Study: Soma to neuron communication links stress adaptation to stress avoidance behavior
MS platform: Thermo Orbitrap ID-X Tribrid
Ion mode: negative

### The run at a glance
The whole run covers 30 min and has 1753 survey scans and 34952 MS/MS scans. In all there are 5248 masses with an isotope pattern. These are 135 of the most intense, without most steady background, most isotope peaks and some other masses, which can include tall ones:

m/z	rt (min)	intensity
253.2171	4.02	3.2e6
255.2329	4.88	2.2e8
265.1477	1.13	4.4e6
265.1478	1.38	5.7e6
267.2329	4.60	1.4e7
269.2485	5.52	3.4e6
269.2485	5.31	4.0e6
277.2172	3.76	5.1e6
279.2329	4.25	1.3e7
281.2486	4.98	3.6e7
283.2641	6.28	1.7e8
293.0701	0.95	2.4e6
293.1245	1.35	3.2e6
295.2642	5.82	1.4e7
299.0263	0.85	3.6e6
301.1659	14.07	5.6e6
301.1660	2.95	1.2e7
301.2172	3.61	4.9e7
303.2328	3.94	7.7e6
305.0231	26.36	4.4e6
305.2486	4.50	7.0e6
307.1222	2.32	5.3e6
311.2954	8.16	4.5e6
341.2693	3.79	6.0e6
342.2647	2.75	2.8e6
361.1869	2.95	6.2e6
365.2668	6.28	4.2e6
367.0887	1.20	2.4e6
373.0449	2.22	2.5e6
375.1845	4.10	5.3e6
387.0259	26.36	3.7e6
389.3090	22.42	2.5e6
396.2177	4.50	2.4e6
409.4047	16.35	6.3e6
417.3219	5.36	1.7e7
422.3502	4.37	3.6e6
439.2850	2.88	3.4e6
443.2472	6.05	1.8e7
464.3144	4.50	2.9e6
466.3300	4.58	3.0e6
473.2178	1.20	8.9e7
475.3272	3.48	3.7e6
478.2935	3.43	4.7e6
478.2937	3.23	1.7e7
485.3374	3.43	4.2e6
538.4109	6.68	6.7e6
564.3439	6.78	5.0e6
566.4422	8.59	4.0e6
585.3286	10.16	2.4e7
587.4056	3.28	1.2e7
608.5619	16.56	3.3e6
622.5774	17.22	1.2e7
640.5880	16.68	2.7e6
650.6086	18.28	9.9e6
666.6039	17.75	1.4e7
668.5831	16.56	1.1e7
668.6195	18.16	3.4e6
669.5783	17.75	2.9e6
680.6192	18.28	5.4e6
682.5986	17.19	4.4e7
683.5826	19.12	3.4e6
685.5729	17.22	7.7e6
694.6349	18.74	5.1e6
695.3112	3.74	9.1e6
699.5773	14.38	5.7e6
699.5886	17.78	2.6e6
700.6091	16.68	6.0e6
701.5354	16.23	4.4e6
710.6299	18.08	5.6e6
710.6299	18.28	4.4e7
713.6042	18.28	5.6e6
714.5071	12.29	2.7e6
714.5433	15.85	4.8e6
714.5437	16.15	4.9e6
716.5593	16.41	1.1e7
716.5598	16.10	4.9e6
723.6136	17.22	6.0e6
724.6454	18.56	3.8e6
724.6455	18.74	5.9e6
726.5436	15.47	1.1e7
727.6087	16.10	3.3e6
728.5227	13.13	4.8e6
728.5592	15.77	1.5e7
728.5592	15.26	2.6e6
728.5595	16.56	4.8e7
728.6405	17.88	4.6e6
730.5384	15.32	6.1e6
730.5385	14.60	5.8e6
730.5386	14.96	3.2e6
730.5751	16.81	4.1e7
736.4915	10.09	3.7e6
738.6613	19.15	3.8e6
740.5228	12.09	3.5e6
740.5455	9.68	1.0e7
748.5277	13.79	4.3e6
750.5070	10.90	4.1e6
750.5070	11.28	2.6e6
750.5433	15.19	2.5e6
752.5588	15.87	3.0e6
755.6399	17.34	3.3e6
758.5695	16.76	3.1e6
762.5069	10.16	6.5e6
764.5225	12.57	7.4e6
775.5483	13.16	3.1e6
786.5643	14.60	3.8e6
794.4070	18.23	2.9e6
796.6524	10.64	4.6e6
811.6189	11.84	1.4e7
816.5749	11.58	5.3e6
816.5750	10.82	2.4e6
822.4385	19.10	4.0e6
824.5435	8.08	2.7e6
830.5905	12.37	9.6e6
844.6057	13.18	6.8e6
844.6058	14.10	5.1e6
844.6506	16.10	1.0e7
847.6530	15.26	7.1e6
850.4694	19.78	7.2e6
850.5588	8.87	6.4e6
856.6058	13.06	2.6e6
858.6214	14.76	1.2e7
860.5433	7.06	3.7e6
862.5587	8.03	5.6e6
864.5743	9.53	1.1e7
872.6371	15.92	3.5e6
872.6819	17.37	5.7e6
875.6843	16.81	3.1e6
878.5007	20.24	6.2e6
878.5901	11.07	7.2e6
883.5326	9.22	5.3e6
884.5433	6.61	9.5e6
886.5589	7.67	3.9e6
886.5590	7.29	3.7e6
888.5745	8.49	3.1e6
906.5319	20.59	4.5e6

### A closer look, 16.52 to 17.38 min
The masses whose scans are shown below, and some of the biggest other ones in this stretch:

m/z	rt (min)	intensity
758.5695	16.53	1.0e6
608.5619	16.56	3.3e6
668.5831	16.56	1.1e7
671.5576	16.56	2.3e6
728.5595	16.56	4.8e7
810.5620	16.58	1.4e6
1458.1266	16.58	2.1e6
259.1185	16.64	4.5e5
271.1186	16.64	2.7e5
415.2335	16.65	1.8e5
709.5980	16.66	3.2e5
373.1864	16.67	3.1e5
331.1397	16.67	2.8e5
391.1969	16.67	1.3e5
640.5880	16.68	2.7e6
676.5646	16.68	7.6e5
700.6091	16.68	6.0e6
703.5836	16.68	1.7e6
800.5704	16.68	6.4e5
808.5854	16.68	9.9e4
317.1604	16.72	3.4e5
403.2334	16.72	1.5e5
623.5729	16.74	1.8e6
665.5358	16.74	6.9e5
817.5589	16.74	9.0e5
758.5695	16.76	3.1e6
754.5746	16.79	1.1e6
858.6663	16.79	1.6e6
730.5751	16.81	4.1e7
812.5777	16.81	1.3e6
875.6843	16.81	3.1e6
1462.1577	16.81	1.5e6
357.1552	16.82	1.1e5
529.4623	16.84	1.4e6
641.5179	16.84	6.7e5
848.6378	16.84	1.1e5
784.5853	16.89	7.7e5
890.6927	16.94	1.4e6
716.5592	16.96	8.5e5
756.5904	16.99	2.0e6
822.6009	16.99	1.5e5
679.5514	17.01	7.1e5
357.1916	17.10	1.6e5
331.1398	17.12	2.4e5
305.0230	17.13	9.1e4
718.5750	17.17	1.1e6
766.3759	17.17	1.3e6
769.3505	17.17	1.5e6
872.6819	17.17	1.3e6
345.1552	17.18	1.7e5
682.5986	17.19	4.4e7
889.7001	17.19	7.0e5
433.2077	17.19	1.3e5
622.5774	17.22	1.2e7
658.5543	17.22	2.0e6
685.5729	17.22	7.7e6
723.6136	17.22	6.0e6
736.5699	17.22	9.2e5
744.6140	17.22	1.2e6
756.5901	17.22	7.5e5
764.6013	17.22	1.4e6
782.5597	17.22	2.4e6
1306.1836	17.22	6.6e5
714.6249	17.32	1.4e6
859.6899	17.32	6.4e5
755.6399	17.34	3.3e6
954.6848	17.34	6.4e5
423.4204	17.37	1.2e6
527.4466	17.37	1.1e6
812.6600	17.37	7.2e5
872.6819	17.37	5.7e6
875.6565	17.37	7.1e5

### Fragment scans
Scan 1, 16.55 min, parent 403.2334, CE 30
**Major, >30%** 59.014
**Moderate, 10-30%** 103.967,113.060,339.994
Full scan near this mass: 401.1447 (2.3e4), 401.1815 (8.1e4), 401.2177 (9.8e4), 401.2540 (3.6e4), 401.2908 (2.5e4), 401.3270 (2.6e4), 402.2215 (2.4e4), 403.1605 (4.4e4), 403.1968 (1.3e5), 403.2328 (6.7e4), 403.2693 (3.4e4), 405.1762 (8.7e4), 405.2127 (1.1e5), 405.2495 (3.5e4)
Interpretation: Composition C20H35O8-; not identified further.
Fragment ions: 59.014 = C2H3O2- | 113.060 = C6H9O2-

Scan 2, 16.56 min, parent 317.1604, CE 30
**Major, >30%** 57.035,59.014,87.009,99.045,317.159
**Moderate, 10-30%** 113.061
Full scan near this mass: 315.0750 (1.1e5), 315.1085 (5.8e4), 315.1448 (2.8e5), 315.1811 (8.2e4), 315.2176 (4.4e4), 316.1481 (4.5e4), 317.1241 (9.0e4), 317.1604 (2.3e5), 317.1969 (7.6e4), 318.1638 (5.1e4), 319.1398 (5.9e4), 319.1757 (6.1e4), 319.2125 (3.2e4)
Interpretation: Composition C15H25O7-; not identified further.
Fragment ions: 57.035 = C3H5O- | 59.014 = C2H3O2- | 87.009 = C3H3O3- | 99.045 = C5H7O2- | 113.061 = C6H9O2- | 317.159 = C15H25O7- (precursor)

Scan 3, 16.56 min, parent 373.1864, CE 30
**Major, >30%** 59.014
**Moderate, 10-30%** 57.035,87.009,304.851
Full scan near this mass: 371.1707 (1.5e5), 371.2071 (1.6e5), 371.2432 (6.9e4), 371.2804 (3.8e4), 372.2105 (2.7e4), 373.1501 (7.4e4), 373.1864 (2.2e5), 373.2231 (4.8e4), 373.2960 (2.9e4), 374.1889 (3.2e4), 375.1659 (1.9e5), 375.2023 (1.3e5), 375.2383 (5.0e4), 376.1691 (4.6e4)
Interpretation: Composition C18H29O8-; not identified further.
Fragment ions: 57.035 = C3H5O- | 59.014 = C2H3O2- | 87.009 = C3H3O3-

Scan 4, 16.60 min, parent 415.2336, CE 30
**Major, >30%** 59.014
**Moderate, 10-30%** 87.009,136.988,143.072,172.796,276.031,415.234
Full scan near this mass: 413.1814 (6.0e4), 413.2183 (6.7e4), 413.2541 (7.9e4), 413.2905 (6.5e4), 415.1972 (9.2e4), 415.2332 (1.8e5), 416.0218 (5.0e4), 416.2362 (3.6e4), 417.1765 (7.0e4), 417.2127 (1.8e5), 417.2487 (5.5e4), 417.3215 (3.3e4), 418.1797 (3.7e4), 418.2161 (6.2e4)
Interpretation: Composition C21H35O8-; not identified further.
Fragment ions: 59.014 = C2H3O2- | 87.009 = C3H3O3- | 143.072 = C7H11O3- | 415.234 = C21H35O8- (precursor)

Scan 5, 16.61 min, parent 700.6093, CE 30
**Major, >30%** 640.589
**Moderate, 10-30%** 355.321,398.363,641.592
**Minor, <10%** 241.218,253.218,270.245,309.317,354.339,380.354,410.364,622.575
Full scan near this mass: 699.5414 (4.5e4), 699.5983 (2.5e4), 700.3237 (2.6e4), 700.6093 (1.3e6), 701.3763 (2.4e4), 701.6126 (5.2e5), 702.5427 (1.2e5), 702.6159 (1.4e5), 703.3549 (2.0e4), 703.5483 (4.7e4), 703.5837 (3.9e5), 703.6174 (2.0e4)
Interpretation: Lipid Cer 39:0;O4 (C39H79NO5, [M+CH3COO]-); chains and positions are not fixed.
Fragment ions: 309.317 = C21H41O- | 355.321 = C22H43O3- | 398.363 = C24H48NO3- | 410.364 = C25H48NO3- | 640.589 = C39H78NO5- (C2H4O2 lost)

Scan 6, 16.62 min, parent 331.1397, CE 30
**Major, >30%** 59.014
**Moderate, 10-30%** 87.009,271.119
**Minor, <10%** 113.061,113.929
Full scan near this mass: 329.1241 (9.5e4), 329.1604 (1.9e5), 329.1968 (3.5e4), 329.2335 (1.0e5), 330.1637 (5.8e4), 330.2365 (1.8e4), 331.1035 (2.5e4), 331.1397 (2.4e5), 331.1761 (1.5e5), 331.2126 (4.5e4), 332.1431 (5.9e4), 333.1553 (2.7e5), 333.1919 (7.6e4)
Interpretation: Composition C15H23O8-; not identified further.
Fragment ions: 59.014 = C2H3O2- | 87.009 = C3H3O3- | 113.061 = C6H9O2- | 271.119 = C13H19O6- (C2H4O2 lost)

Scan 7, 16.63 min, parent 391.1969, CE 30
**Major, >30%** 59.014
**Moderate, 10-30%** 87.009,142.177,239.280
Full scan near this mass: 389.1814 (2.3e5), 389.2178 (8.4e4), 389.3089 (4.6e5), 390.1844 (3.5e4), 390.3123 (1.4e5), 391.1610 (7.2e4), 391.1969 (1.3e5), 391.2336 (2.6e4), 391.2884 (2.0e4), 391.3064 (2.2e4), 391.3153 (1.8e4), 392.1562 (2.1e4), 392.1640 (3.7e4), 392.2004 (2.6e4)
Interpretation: Composition C18H31O9-; not identified further.
Fragment ions: 59.014 = C2H3O2- | 87.009 = C3H3O3-

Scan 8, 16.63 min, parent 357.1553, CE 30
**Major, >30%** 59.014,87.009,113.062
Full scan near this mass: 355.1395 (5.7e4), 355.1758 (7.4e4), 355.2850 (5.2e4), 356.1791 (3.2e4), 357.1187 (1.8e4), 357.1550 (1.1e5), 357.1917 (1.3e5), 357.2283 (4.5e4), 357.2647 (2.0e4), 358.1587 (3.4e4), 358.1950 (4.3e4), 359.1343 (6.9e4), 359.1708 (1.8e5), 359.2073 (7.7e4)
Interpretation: Composition C17H25O8-; not identified further.
Fragment ions: 59.014 = C2H3O2- | 87.009 = C3H3O3- | 113.062 = C6H9O2-

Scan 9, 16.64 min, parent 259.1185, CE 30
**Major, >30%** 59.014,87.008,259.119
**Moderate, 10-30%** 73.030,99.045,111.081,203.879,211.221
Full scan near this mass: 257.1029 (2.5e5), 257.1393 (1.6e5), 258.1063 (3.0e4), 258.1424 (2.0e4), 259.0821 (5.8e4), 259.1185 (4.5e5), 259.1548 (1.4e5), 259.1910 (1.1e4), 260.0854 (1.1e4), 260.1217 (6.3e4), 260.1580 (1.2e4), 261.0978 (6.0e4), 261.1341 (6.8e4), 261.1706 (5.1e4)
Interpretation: Composition C12H19O6-; not identified further.
Fragment ions: 59.014 = C2H3O2- | 73.030 = C3H5O2- (C9H14O4 lost) | 87.008 = C3H3O3- (C9H16O3 lost) | 99.045 = C5H7O2- (C7H12O4 lost) | 111.081 = C7H11O- (C5H8O5 lost) | 259.119 = C12H19O6- (precursor)

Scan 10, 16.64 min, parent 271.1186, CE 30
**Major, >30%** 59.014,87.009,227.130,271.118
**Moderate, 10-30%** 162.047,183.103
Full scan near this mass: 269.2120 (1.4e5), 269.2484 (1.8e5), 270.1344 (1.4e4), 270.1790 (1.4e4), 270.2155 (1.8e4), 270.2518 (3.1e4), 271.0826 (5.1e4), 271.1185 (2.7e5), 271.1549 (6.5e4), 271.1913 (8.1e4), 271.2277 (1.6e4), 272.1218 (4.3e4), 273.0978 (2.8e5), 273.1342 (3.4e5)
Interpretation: Composition C13H19O6-; not identified further.
Fragment ions: 59.014 = C2H3O2- | 87.009 = C3H3O3- (C10H16O3 lost) | 183.103 = C10H15O3- (C3H4O3 lost) | 227.130 = C12H19O4- (CO2 lost) | 271.118 = C13H19O6- (precursor)

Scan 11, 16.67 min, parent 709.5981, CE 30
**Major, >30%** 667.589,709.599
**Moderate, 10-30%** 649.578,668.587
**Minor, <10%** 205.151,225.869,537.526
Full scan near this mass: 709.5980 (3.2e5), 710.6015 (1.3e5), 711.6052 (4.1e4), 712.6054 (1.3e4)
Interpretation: Composition C43H81O7-; not identified further.
Fragment ions: 537.526 = C35H69O3- (C8H12O4 lost) | 649.578 = C41H77O5- (C2H4O2 lost) | 667.589 = C41H79O6- (C2H2O lost) | 709.599 = C43H81O7- (precursor)

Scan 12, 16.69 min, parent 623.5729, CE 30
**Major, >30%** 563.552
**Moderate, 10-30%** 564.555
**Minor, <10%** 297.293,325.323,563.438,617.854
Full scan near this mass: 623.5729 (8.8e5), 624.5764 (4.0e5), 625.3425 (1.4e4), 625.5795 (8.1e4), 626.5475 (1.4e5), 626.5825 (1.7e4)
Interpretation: C38H75N2O4-; most likely C36H72N2O2 as [M+CH3COO]-. No structure assigned.
Fragment ions: 325.323 = C20H41N2O- | 563.552 = C36H71N2O2- (C2H4O2 lost)
Candidates for C36H72N2O2 [M+CH3COO]-, with the chance of each: N-[2-(hexadecanoylamino)ethyl]octadecanamide, CCCCCCCCCCCCCCCCCC(=O)NCCNC(=O)CCCCCCCCCCCCCCC 12% | not listed 88%

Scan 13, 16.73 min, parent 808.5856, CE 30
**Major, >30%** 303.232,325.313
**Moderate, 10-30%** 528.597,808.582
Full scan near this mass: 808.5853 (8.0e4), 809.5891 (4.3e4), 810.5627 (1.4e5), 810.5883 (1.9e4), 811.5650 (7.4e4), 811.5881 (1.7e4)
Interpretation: Best ion formula, uncertain: C46H83NO8P-.
Fragment ions: 303.232 = C20H31O2- | 808.582 = C46H83NO8P- (precursor)

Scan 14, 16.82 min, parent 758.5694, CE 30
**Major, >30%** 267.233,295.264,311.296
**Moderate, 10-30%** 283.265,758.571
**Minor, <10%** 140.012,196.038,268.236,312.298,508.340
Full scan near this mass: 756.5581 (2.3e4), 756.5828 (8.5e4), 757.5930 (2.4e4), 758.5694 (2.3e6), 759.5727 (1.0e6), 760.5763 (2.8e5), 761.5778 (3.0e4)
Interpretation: [M-H]- of PE 17:1_20:0, C42H82NO8P (rule-based lipid annotation).
Fragment ions: 140.012 = C2H7NO4P- | 267.233 = C17H31O2- | 283.265 = C18H35O2- | 295.264 = C19H35O2- | 311.296 = C20H39O2- | 758.571 = C42H81NO8P- (precursor)

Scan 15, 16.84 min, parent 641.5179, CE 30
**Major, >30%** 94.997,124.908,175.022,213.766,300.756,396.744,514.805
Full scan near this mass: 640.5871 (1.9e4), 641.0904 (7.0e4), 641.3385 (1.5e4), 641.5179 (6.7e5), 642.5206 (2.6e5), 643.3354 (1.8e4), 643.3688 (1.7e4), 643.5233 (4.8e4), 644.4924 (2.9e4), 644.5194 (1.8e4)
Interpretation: Reads as inorganic or metal-containing ion.

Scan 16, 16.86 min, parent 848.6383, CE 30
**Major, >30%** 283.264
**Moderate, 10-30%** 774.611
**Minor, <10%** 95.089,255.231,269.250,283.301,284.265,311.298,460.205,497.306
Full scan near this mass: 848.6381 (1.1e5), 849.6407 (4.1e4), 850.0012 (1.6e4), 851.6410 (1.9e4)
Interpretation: C46H91NO10P-; most likely C44H88NO8P as [M+CH3COO]-. No structure assigned.
Fragment ions: 283.264 = C18H35O2- | 283.301 = C19H39O-

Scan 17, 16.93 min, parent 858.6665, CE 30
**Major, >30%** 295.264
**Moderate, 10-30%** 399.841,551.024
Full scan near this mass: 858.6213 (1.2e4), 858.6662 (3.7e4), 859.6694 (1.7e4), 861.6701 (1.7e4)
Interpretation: C48H92NO11-; most likely C46H89NO9 as [M+CH3COO]-. No structure assigned. Class: Fatty Acyls. A better scan would help confirm this.
Fragment ions: 295.264 = C19H35O2-

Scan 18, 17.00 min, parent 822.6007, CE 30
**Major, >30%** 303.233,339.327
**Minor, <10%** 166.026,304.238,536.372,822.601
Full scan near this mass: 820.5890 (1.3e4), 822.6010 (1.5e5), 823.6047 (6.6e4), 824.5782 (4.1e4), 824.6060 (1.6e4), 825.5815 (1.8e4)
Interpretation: C47H85NO8P-; most likely C47H86NO8P as [M-H]-. No structure assigned. Class: Glycerophospholipids.
Fragment ions: 303.233 = C20H31O2- | 339.327 = C22H43O2- | 536.372 = C27H55NO7P- | 822.601 = C47H85NO8P- (precursor)

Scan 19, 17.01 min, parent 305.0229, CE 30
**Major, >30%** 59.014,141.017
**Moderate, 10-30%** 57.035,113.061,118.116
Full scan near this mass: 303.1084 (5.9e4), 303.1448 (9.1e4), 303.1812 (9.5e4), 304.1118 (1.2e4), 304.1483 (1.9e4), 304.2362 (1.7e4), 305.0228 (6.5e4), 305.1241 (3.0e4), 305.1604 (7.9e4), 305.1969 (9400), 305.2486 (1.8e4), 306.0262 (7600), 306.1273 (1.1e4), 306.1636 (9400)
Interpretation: Likely salt cluster ion: C8H12O8Na3-. The spectrum may be mixed.

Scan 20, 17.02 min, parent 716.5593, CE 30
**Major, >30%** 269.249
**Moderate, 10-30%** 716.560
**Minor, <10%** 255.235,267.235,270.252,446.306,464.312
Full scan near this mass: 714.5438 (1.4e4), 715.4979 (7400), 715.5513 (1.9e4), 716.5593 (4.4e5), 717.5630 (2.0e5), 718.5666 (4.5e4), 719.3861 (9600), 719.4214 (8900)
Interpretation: C40H79NO7P-; most likely C40H80NO7P as [M-H]-. No structure assigned.
Fragment ions: 269.249 = C17H33O2- | 716.560 = C40H79NO7P- (precursor)

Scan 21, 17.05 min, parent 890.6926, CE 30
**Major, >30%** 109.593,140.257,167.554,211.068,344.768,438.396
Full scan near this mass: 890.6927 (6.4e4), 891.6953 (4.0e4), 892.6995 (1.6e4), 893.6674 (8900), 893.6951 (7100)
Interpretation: Likely the lipid HexCer 41:0;O4 (C47H93NO10, [M+CH3COO]-). Some main peaks are unassigned, so the spectrum may be mixed.

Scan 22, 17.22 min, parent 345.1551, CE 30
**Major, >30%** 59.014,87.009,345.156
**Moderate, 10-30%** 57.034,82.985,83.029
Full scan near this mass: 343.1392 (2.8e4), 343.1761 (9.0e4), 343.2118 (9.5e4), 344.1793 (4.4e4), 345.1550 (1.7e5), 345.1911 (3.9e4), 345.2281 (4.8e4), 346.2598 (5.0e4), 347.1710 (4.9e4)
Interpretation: Composition C16H25O8-; not identified further.
Fragment ions: 57.034 = C3H5O- | 59.014 = C2H3O2- | 87.009 = C3H3O3- | 345.156 = C16H25O8- (precursor)

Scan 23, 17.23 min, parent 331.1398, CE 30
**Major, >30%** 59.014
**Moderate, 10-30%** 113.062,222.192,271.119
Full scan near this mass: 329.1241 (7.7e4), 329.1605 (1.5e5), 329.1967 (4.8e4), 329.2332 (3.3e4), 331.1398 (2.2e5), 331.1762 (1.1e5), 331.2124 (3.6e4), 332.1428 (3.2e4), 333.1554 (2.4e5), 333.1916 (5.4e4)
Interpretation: Composition C15H23O8-; not identified further.
Fragment ions: 59.014 = C2H3O2- | 113.062 = C6H9O2- | 271.119 = C13H19O6- (C2H4O2 lost)

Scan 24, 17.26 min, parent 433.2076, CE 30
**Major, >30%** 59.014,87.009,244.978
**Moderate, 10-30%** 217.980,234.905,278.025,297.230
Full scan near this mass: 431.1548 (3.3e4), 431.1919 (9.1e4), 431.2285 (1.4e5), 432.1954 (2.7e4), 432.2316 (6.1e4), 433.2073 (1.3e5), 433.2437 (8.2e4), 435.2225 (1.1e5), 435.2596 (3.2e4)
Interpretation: Best ion formula, uncertain: C20H33O10-. A better scan would help confirm this.

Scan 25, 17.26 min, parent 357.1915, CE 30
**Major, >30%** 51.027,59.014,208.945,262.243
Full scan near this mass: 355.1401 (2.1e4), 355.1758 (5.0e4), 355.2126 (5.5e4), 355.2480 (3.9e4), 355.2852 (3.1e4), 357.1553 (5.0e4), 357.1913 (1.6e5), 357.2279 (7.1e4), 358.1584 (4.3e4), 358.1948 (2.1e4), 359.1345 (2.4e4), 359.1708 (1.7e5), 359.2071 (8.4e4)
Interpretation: Best ion formula, uncertain: C18H29O7-. Some main peaks are unassigned, so the spectrum may be mixed.

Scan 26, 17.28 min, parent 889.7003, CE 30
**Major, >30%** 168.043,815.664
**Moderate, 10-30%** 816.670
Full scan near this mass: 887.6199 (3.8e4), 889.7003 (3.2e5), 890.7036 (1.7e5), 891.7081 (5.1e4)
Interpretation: Lipid SM 42:1;O3 (C47H95N2O7P, [M+CH3COO]-); chains and positions are not fixed.
Fragment ions: 168.043 = C4H11NO4P- | 815.664 = C46H92N2O7P- (C3H6O2 lost)

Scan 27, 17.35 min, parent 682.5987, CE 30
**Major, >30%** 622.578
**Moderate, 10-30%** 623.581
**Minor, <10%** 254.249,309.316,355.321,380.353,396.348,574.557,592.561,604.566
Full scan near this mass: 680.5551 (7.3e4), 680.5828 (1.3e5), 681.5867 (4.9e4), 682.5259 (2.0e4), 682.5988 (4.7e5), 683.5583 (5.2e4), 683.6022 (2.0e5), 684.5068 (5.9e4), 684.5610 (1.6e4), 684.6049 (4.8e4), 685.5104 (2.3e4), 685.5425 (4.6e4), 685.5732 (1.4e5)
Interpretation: Composition C41H80NO6-; not identified further.
Fragment ions: 309.316 = C21H41O- | 380.353 = C24H46NO2- | 574.557 = C38H72NO2- (C3H8O4 lost) | 622.578 = C39H76NO4- (C2H4O2 lost)

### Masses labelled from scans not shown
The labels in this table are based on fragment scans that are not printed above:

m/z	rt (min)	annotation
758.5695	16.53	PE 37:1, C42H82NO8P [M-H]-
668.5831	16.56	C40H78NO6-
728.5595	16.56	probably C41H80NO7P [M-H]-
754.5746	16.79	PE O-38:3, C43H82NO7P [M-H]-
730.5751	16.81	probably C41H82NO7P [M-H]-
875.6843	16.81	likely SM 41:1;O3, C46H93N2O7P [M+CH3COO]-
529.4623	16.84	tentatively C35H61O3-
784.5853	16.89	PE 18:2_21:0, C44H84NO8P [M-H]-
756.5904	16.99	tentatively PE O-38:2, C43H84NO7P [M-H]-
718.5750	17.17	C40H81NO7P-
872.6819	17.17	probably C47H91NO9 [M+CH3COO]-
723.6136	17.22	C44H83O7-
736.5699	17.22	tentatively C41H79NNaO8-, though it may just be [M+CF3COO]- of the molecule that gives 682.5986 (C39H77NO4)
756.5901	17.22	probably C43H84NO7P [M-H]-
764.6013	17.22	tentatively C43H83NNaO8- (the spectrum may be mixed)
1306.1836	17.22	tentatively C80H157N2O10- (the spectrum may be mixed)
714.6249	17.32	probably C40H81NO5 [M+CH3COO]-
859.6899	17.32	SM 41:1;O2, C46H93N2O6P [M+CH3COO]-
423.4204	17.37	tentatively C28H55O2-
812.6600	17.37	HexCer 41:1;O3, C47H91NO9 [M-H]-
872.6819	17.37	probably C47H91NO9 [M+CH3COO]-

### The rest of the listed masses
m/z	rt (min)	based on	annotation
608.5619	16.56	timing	probably [M-H]- of the molecule that gives 668.5831 (C38H75NO4)
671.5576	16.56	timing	probably [M+NO3]- of the molecule that gives 668.5831 (C38H75NO4)
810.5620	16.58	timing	probably [M-H+CH3COONa]- of the molecule that gives 728.5595 (C41H80NO7P)
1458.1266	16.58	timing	probably [2M-H]- of the molecule that gives 728.5595 (C41H80NO7P)
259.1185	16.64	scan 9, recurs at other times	C12H19O6- (perhaps background, or a peak's tail)
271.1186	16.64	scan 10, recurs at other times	C13H19O6- (perhaps background, or a peak's tail)
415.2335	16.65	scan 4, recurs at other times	C21H35O8- (perhaps background, or a peak's tail)
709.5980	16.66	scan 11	C43H81O7-
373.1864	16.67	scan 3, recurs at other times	C18H29O8- (perhaps background, or a peak's tail)
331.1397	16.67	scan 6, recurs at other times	C15H23O8- (perhaps background, or a peak's tail)
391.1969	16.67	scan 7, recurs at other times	C18H31O9- (perhaps background, or a peak's tail)
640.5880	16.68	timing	probably [M-H]- of the molecule that gives 700.6091 (Cer 39:0;O4)
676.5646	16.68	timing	probably [M+Cl]- of the molecule that gives 700.6091 (Cer 39:0;O4)
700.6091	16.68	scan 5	Cer 39:0;O4, C39H79NO5 [M+CH3COO]-
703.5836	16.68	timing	probably [M+NO3]- of the molecule that gives 700.6091 (Cer 39:0;O4)
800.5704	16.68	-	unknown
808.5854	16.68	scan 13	tentatively C46H83NO8P-
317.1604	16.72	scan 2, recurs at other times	C15H25O7- (perhaps background, or a peak's tail)
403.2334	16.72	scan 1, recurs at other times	C20H35O8- (perhaps background, or a peak's tail)
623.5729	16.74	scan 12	probably C36H72N2O2 [M+CH3COO]-
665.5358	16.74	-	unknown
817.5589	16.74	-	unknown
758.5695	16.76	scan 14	PE 17:1_20:0, C42H82NO8P [M-H]-
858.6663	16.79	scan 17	probably C46H89NO9 [M+CH3COO]-
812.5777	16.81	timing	probably [M-H+CH3COONa]- of the molecule that gives 730.5751 (C41H82NO7P)
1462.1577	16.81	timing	probably [2M-H]- of the molecule that gives 730.5751 (C41H82NO7P)
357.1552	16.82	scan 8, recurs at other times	C17H25O8- (perhaps background, or a peak's tail)
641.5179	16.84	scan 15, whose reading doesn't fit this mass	unknown
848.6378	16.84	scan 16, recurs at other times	probably C44H88NO8P [M+CH3COO]- (perhaps background, or a peak's tail)
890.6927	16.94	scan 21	likely HexCer 41:0;O4, C47H93NO10 [M+CH3COO]- (the spectrum may be mixed)
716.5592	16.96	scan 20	probably C40H80NO7P [M-H]-
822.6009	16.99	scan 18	probably C47H86NO8P [M-H]-
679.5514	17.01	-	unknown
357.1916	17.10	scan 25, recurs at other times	tentatively C18H29O7- (the spectrum may be mixed) (perhaps background, or a peak's tail)
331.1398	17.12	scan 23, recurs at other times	C15H23O8- (perhaps background, or a peak's tail)
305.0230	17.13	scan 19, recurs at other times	probably a salt cluster ion (perhaps background, or a peak's tail)
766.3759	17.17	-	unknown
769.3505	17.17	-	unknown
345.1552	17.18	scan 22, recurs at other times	C16H25O8- (perhaps background, or a peak's tail)
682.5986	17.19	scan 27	C41H80NO6-, which with 622.5774, 658.5543 and 685.5729 fits [M+CH3COO]- of C39H77NO4
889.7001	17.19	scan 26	SM 42:1;O3, C47H95N2O7P [M+CH3COO]-
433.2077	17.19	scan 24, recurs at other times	tentatively C20H33O10- (perhaps background, or a peak's tail)
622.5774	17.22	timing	probably [M-H]- of the molecule that gives 682.5986 (C39H77NO4)
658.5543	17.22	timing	probably [M+Cl]- of the molecule that gives 682.5986 (C39H77NO4)
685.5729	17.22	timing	probably [M+NO3]- of the molecule that gives 682.5986 (C39H77NO4)
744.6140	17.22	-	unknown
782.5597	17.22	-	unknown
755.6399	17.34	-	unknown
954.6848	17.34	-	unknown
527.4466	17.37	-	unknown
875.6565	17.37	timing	probably [M+NO3]- of the molecule that gives 812.6600 (HexCer 41:1;O3)

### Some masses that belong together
- At 16.56 min, 3 masses probably come from one molecule, C41H80NO7P: 728.5595 [M-H]-, 810.5620 [M-H+CH3COONa]- and 1458.1266 [2M-H]-.
- At 16.56 min, 3 masses probably come from one molecule, C38H75NO4: 668.5831 [M+CH3COO]-, 608.5619 [M-H]- and 671.5576 [M+NO3]-.
- At 16.68 min, 4 masses probably come from one molecule, Cer 39:0;O4 (C39H79NO5): 700.6091 [M+CH3COO]-, 640.5880 [M-H]-, 676.5646 [M+Cl]- and 703.5836 [M+NO3]-.
- At 16.81 min, 3 masses probably come from one molecule, C41H82NO7P: 730.5751 [M-H]-, 812.5777 [M-H+CH3COONa]- and 1462.1577 [2M-H]-.
- At 17.19 min, 4 masses probably come from one molecule, C39H77NO4: 682.5986 [M+CH3COO]-, 622.5774 [M-H]-, 658.5543 [M+Cl]- and 685.5729 [M+NO3]-.
- At 17.37 min, 2 masses probably come from one molecule, HexCer 41:1;O3 (C47H91NO9): 812.6600 [M-H]- and 875.6565 [M+NO3]-.